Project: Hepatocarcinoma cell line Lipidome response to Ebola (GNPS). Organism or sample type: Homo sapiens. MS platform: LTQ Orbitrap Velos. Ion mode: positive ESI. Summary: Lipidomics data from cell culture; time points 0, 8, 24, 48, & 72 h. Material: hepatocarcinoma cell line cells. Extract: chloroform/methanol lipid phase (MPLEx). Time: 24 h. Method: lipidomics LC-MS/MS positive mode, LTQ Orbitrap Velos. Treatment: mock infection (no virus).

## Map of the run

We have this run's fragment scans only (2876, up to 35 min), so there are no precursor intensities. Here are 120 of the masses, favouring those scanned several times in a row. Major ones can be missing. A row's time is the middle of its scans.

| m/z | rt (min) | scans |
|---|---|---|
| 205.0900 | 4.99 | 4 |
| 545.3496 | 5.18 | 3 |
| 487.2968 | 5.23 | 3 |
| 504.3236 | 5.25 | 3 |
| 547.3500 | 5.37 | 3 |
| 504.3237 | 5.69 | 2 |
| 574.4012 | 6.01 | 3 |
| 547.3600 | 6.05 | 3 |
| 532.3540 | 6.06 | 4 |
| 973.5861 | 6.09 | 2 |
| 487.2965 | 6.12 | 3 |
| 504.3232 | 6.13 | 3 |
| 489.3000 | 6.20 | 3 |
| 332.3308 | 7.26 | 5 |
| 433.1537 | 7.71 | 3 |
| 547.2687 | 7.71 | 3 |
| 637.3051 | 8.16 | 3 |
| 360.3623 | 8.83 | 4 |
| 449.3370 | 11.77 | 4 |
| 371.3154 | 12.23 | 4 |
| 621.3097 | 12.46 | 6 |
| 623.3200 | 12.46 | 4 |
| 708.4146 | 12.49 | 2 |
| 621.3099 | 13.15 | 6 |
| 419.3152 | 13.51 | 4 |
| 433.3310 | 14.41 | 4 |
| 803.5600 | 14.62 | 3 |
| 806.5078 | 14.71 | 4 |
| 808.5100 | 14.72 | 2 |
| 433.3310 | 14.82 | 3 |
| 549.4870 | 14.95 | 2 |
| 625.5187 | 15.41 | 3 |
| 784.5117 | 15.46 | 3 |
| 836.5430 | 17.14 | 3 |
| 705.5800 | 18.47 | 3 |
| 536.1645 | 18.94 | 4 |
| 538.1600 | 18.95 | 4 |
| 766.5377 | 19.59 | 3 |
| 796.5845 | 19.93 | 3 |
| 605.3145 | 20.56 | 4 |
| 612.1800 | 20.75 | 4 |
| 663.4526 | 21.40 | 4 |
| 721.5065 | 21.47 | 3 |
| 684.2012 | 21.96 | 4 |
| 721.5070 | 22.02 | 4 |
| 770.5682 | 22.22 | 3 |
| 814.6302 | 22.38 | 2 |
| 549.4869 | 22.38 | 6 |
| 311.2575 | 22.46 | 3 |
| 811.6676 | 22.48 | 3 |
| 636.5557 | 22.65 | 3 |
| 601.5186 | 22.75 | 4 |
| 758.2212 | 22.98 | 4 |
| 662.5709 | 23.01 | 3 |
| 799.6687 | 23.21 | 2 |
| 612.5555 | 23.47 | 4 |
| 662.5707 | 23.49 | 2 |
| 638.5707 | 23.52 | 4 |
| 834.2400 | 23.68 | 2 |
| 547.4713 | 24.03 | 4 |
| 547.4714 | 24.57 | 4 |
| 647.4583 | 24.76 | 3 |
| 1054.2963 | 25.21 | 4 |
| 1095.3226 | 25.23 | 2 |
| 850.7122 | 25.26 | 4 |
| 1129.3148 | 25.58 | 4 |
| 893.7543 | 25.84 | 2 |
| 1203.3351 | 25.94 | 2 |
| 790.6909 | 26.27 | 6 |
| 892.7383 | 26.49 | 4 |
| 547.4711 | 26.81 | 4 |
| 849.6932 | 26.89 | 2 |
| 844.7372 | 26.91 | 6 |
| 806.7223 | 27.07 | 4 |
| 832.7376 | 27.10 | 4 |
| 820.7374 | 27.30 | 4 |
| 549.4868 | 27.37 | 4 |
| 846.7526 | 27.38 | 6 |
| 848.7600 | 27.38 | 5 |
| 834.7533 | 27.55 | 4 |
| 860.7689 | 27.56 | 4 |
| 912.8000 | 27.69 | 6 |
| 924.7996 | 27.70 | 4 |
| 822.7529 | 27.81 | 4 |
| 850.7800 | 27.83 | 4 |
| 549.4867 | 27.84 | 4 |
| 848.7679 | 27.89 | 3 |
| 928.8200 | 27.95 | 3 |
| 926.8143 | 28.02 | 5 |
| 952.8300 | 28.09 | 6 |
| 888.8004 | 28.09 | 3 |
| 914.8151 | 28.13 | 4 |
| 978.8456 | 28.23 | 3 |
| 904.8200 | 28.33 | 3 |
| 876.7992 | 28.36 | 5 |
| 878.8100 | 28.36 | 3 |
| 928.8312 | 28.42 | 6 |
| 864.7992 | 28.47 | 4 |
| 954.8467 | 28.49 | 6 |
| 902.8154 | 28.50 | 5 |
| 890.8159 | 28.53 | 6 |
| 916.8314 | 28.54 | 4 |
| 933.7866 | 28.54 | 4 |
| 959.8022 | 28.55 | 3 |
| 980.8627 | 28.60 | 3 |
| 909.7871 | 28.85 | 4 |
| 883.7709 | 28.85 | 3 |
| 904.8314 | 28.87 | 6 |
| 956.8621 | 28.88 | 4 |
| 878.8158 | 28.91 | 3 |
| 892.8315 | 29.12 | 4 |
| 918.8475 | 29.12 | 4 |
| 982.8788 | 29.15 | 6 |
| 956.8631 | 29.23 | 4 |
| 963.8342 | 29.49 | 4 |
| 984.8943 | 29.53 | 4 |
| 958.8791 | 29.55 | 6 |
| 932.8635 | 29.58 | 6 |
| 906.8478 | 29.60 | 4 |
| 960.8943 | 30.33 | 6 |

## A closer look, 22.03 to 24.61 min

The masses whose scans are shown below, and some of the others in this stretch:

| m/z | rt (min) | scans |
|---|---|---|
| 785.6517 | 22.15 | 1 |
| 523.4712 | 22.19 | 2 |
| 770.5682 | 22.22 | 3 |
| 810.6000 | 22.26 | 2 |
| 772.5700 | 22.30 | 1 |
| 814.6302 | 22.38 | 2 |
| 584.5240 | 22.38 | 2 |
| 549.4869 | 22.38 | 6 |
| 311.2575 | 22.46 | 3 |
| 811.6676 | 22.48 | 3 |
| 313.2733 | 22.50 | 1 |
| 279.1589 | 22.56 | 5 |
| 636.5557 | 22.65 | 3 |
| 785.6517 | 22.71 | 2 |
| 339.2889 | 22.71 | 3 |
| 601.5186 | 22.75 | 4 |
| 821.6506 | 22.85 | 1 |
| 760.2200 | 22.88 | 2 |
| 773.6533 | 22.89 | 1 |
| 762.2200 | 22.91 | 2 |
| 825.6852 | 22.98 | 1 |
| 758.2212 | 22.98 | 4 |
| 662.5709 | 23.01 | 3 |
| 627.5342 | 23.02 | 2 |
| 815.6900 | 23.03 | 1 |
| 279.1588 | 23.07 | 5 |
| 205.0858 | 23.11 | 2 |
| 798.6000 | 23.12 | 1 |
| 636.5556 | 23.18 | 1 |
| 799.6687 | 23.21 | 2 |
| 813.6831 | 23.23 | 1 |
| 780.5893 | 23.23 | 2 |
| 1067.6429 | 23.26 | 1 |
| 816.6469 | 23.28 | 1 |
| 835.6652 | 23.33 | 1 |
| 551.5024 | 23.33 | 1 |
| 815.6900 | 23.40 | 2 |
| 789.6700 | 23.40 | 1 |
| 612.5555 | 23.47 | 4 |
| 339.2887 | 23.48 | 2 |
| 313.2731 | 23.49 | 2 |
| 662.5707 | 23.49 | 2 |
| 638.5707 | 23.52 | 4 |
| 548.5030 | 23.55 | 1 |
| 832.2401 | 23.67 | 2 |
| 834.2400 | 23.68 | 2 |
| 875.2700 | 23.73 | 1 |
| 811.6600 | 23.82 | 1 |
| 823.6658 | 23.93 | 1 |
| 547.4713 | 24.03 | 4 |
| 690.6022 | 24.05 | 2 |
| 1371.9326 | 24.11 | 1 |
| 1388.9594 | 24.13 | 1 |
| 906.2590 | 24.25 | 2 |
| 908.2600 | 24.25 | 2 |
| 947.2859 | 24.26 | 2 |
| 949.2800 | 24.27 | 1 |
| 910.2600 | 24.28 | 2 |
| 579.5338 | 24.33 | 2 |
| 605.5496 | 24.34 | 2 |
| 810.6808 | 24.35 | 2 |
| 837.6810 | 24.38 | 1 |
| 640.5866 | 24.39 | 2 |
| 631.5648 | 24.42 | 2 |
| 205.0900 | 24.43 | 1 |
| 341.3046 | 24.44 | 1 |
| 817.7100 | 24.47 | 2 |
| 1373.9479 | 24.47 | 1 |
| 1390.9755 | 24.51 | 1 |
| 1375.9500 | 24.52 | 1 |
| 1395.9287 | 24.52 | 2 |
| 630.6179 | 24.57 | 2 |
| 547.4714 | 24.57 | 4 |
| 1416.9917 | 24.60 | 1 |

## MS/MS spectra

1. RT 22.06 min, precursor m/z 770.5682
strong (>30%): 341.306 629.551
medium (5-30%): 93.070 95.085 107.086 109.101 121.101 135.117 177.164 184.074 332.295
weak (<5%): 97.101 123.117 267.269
The ion is C43H81NO8P+.
Annotated peaks:
- 93.070: C7H9+
- 95.085: C7H11+
- 97.101: C7H13+
- 107.086: C8H11+
- 109.101: C8H13+
- 121.101: C9H13+
- 123.117: C9H15+
- 135.117: C10H15+
- 177.164: C13H21+
- 184.074: C5H15NO4P+
- 267.269: C18H35O+
- 332.295: C22H38NO+
- 341.306: C21H41O3+
- 629.551: C41H73O4+

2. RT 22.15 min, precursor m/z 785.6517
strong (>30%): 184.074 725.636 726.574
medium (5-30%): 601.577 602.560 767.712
sphingomyelin; SM 40:2;O2; C45H89N2O6P; [M+H]+.
Annotated peaks:
- 184.074: C5H15NO4P+
- 725.636: C43H86N2O4P+

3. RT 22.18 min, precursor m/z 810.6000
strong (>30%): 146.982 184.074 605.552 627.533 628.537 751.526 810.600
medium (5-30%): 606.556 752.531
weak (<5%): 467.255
The ion is C44H86NNaO8P+. Class: Glycerophospholipids.
Annotated peaks:
- 146.982: C2H5NaO4P+
- 467.255: C23H41NaO6P+
- 605.552: C39H73O4+
- 751.526: C41H77NaO8P+
- 810.600: precursor

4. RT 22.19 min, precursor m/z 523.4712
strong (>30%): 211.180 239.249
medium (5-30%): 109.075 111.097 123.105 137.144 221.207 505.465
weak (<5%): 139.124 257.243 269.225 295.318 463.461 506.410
The ion is C33H63O4+. This scan alone may not settle the call.

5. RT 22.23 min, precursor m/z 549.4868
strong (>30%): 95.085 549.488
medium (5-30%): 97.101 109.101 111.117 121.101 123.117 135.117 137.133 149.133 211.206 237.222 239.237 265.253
Ion C35H65O4+, likely [M+H-H2O]+ of C35H66O5; structure open. Class: Glycerolipids.
Annotated peaks:
- 95.085: C7H11+
- 97.101: C7H13+
- 109.101: C8H13+
- 111.117: C8H15+
- 121.101: C9H13+
- 123.117: C9H15+
- 135.117: C10H15+
- 137.133: C10H17+
- 149.133: C11H17+
- 211.206: C14H27O+
- 237.222: C16H29O+
- 239.237: C16H31O+
- 265.253: C18H33O+
- 549.488: precursor

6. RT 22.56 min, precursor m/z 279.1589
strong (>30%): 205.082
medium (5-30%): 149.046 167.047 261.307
The ion is C16H23O4+. This scan alone may not settle the call. Much of the strong signal is not assigned to this ion.

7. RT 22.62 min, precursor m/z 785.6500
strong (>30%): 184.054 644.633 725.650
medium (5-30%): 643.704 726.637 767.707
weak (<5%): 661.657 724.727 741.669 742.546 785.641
Tentatively the lipid PE-Cer 43:2;O2 (C45H89N2O6P, [M+H]+).

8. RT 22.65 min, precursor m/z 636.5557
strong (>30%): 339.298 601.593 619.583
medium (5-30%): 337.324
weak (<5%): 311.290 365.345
Reads as inorganic or metal-containing ion.

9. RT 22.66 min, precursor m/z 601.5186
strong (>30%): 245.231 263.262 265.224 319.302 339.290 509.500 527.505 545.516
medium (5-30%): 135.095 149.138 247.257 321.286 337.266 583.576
Tentative composition C39H69O4+.

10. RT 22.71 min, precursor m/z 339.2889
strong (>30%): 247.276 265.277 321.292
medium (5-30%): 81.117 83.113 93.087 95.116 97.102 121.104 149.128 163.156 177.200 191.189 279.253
The ion is C21H39O3+. This scan alone may not settle the call. Much of the strong signal is not assigned to this ion.

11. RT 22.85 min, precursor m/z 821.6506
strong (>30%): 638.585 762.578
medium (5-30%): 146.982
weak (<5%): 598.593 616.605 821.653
Ion C46H91N2NaO6P+, likely [M+Na]+ of C46H91N2O6P; structure open. Class: Sphingolipids.
Annotated peaks:
- 146.982: C2H5NaO4P+
- 762.578: C43H82NNaO6P+
- 821.653: precursor

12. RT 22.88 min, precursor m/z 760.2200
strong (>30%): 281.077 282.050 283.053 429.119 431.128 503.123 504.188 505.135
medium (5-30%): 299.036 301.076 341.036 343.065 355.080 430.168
Reads as siloxane background ion. This scan alone may not settle the call.

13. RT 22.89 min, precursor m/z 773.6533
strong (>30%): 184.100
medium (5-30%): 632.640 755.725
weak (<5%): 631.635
Likely the lipid PE-Cer 42:1;O2 (C44H89N2O6P, [M+H]+).
Annotated peaks:
- 184.100: C12H12N2+•

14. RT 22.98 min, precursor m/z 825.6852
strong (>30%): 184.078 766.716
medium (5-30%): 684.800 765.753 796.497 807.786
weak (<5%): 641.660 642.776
Tentative composition C48H94N2O6P+. This scan alone may not settle the call.

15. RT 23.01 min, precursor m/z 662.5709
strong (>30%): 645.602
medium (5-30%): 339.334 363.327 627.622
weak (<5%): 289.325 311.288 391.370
Tentative composition C41H76NO5+. This scan alone may not settle the call. Much of the strong signal is not assigned to this ion.

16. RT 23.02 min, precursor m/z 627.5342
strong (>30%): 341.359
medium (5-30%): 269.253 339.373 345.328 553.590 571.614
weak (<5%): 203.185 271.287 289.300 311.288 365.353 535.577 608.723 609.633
The ion is C41H71O4+. This scan alone may not settle the call. Much of the strong signal is not assigned to this ion.

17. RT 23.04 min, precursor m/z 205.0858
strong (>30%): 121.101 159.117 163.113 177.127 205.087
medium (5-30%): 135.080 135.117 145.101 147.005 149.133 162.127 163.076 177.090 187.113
The ion is C12H13O3+. This scan alone may not settle the call.

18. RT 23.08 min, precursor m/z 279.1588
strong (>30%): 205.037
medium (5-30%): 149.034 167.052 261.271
The ion is C16H23O4+. This scan alone may not settle the call. Much of the strong signal is not assigned to this ion.

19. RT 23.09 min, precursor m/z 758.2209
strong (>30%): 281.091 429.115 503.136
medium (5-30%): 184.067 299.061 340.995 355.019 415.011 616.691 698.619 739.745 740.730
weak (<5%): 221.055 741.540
Reads as siloxane background ion. This scan alone may not settle the call.

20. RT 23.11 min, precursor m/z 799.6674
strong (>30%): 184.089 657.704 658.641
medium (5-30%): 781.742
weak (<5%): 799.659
The ion is C46H92N2O6P+.
Annotated peaks:
- 657.704: C45H89N2+

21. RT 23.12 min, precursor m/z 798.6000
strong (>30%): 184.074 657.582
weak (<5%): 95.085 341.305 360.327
The ion is C45H85NO8P+. Class: Glycerophospholipids.
Annotated peaks:
- 184.074: C5H15NO4P+
- 657.582: C43H77O4+

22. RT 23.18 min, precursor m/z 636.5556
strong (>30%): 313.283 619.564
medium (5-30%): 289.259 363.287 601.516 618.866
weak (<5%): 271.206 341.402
The ion is C39H74NO5+. Much of the strong signal is not assigned to this ion.

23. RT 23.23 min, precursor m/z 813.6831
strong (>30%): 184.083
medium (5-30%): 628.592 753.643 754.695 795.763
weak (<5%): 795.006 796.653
Likely the lipid SM 42:2;O2 (C47H93N2O6P, [M+H]+). This ion alone may not settle the call.
Annotated peaks:
- 184.083: C8H12N2O3+•

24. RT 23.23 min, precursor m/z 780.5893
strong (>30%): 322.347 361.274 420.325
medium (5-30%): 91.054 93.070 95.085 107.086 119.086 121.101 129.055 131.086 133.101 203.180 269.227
The ion is C45H83NO7P+. Class: Glycerophospholipids.
Annotated peaks:
- 91.054: C7H7+
- 93.070: C7H9+
- 95.085: C7H11+
- 107.086: C8H11+
- 119.086: C9H11+
- 121.101: C9H13+
- 129.055: C6H9O3+
- 131.086: C10H11+
- 133.101: C10H13+
- 203.180: C15H23+
- 269.227: C20H29+
- 322.347: C22H44N+
- 361.274: C23H37O3+

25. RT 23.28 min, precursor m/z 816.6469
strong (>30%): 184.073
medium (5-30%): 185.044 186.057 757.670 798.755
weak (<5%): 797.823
Lipid: PC 38:1 (C46H90NO8P, [M+H]+).
Annotated peaks:
- 184.073: C5H15NO4P+
- 185.044: C8H9O5+

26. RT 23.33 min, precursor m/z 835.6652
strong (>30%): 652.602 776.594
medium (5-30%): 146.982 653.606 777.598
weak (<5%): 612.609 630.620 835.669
[M+Na]+ of SM 42:2;O2, C47H93N2O6P.
Annotated peaks:
- 146.982: C2H5NaO4P+
- 776.594: C44H84NNaO6P+
- 835.669: precursor

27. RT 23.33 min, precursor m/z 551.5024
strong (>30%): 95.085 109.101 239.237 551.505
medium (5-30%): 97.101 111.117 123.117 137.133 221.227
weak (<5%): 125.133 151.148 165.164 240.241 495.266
The ion is C35H67O4+. Class: Glycerolipids.
Annotated peaks:
- 95.085: C7H11+
- 97.101: C7H13+
- 109.101: C8H13+
- 111.117: C8H15+
- 123.117: C9H15+
- 125.133: C9H17+
- 137.133: C10H17+
- 151.148: C11H19+
- 165.164: C12H21+
- 221.227: C16H29+
- 239.237: C16H31O+
- 551.505: precursor

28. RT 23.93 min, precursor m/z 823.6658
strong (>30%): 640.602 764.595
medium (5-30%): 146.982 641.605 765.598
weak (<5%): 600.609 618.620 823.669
Ion C46H93N2NaO6P+, likely [M+Na]+ of C46H93N2O6P; structure open. Class: Sphingolipids.
Annotated peaks:
- 146.982: C2H5NaO4P+
- 764.595: C43H84NNaO6P+
- 823.669: precursor

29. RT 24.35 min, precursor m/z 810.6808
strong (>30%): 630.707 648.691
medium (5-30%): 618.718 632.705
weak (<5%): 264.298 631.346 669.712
The ion is C48H92NO8+. This scan alone may not settle the call.

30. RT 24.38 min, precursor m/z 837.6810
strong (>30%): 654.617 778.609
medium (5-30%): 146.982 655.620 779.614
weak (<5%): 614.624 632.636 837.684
Ion C47H95N2NaO6P+, likely [M+Na]+ of C47H95N2O6P; structure open. Class: Sphingolipids.
Annotated peaks:
- 146.982: C2H5NaO4P+
- 778.609: C44H86NNaO6P+
- 837.684: precursor

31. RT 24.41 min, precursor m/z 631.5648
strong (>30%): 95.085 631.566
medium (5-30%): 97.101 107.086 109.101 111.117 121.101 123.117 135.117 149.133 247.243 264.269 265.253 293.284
Tentative composition C41H75O4+.
Annotated peaks:
- 95.085: C7H11+
- 97.101: C7H13+
- 107.086: C8H11+
- 109.101: C8H13+
- 111.117: C8H15+
- 121.101: C9H13+
- 123.117: C9H15+
- 135.117: C10H15+
- 149.133: C11H17+
- 247.243: C18H31+
- 265.253: C18H33O+
- 293.284: C20H37O+
- 631.566: precursor

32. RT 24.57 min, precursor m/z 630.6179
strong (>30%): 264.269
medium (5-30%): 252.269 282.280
Cer 18:1;O2/24:1, C42H81NO3, [M+H-H2O]+; ceramide by its class-specific fragments.
Annotated peaks:
- 252.269: C17H34N+
- 264.269: C18H34N+
- 282.280: C18H36NO+

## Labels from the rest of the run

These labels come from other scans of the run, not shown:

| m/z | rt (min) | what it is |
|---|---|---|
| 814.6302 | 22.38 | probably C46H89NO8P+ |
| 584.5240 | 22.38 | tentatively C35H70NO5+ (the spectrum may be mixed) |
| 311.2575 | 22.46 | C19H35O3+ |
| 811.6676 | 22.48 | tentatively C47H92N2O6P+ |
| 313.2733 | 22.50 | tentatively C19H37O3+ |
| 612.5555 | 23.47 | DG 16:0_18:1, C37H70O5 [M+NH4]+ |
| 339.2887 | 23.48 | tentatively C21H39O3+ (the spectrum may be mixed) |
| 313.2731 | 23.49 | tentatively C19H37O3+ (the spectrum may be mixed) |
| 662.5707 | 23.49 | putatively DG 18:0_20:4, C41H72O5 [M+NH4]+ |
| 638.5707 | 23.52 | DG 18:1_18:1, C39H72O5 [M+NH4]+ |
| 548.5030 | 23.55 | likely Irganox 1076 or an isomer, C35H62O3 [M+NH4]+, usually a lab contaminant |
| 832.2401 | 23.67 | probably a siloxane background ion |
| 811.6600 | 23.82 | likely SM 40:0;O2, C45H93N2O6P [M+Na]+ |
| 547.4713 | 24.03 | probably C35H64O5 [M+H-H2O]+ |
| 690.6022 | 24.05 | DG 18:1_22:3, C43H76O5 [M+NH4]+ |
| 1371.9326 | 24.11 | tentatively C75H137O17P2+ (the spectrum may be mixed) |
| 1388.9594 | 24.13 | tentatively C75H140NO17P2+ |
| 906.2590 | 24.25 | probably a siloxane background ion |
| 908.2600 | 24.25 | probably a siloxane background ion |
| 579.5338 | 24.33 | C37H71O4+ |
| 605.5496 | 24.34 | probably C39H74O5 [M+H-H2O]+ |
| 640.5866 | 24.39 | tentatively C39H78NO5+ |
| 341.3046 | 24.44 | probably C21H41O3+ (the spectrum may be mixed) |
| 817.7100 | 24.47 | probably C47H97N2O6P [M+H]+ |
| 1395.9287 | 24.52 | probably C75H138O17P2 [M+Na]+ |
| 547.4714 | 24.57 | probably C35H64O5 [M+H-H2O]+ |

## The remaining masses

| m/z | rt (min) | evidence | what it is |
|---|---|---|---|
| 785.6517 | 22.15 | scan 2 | SM 40:2;O2, C45H89N2O6P [M+H]+ |
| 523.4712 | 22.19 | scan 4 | probably C33H63O4+ |
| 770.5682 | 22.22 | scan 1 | C43H81NO8P+ |
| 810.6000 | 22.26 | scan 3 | C44H86NNaO8P+ |
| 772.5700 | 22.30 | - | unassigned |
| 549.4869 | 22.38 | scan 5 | probably C35H66O5 [M+H-H2O]+ |
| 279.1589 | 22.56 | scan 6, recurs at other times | probably C16H23O4+ (the spectrum may be mixed) (perhaps background, or a peak's tail) |
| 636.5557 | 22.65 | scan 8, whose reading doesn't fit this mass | unassigned |
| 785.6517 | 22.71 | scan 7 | tentatively PE-Cer 43:2;O2, C45H89N2O6P [M+H]+ |
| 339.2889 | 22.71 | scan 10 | probably C21H39O3+ (the spectrum may be mixed) |
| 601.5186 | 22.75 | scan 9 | tentatively C39H69O4+ |
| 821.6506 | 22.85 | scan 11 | probably C46H91N2O6P [M+Na]+ |
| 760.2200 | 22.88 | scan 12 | probably a siloxane background ion |
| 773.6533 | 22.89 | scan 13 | likely PE-Cer 42:1;O2, C44H89N2O6P [M+H]+ |
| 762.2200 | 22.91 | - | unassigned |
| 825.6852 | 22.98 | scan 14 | tentatively C48H94N2O6P+ |
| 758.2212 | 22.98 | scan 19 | probably a siloxane background ion |
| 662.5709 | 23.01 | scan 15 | tentatively C41H76NO5+ (the spectrum may be mixed) |
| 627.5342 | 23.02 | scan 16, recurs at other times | probably C41H71O4+ (the spectrum may be mixed) (perhaps background, or a peak's tail) |
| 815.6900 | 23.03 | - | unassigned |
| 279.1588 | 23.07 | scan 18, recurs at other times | probably C16H23O4+ (the spectrum may be mixed) (perhaps background, or a peak's tail) |
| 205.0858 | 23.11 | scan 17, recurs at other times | probably C12H13O3+ (perhaps background, or a peak's tail) |
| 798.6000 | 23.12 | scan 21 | C45H85NO8P+ |
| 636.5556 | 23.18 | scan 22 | probably C39H74NO5+ (the spectrum may be mixed) |
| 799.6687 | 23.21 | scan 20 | C46H92N2O6P+ |
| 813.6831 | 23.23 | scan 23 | likely SM 42:2;O2, C47H93N2O6P [M+H]+ |
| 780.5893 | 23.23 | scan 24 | C45H83NO7P+ |
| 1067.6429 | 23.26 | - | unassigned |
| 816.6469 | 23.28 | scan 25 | PC 38:1, C46H90NO8P [M+H]+ |
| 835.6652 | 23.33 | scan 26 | SM 42:2;O2, C47H93N2O6P [M+Na]+ |
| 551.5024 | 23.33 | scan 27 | C35H67O4+ |
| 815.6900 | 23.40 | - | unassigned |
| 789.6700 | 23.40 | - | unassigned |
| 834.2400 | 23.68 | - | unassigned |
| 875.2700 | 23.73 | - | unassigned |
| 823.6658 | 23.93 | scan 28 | probably C46H93N2O6P [M+Na]+ |
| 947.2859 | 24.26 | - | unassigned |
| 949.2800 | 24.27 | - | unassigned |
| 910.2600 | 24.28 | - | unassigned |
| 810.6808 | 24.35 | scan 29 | probably C48H92NO8+ |
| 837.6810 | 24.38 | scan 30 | probably C47H95N2O6P [M+Na]+ |
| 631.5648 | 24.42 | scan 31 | tentatively C41H75O4+ |
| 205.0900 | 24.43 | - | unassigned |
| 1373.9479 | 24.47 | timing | probably [M+H]+ of the molecule that gives 1395.9287 (C75H138O17P2) |
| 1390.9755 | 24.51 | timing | probably [M+NH4]+ of the molecule that gives 1395.9287 (C75H138O17P2) |
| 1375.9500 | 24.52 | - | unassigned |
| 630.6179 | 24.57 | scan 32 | Cer 18:1;O2/24:1, C42H81NO3 [M+H-H2O]+ |
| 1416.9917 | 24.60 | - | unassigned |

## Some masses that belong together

- At 24.52 min, 3 masses probably come from one molecule, C75H138O17P2: 1395.9287 [M+Na]+, 1373.9479 [M+H]+ and 1390.9755 [M+NH4]+.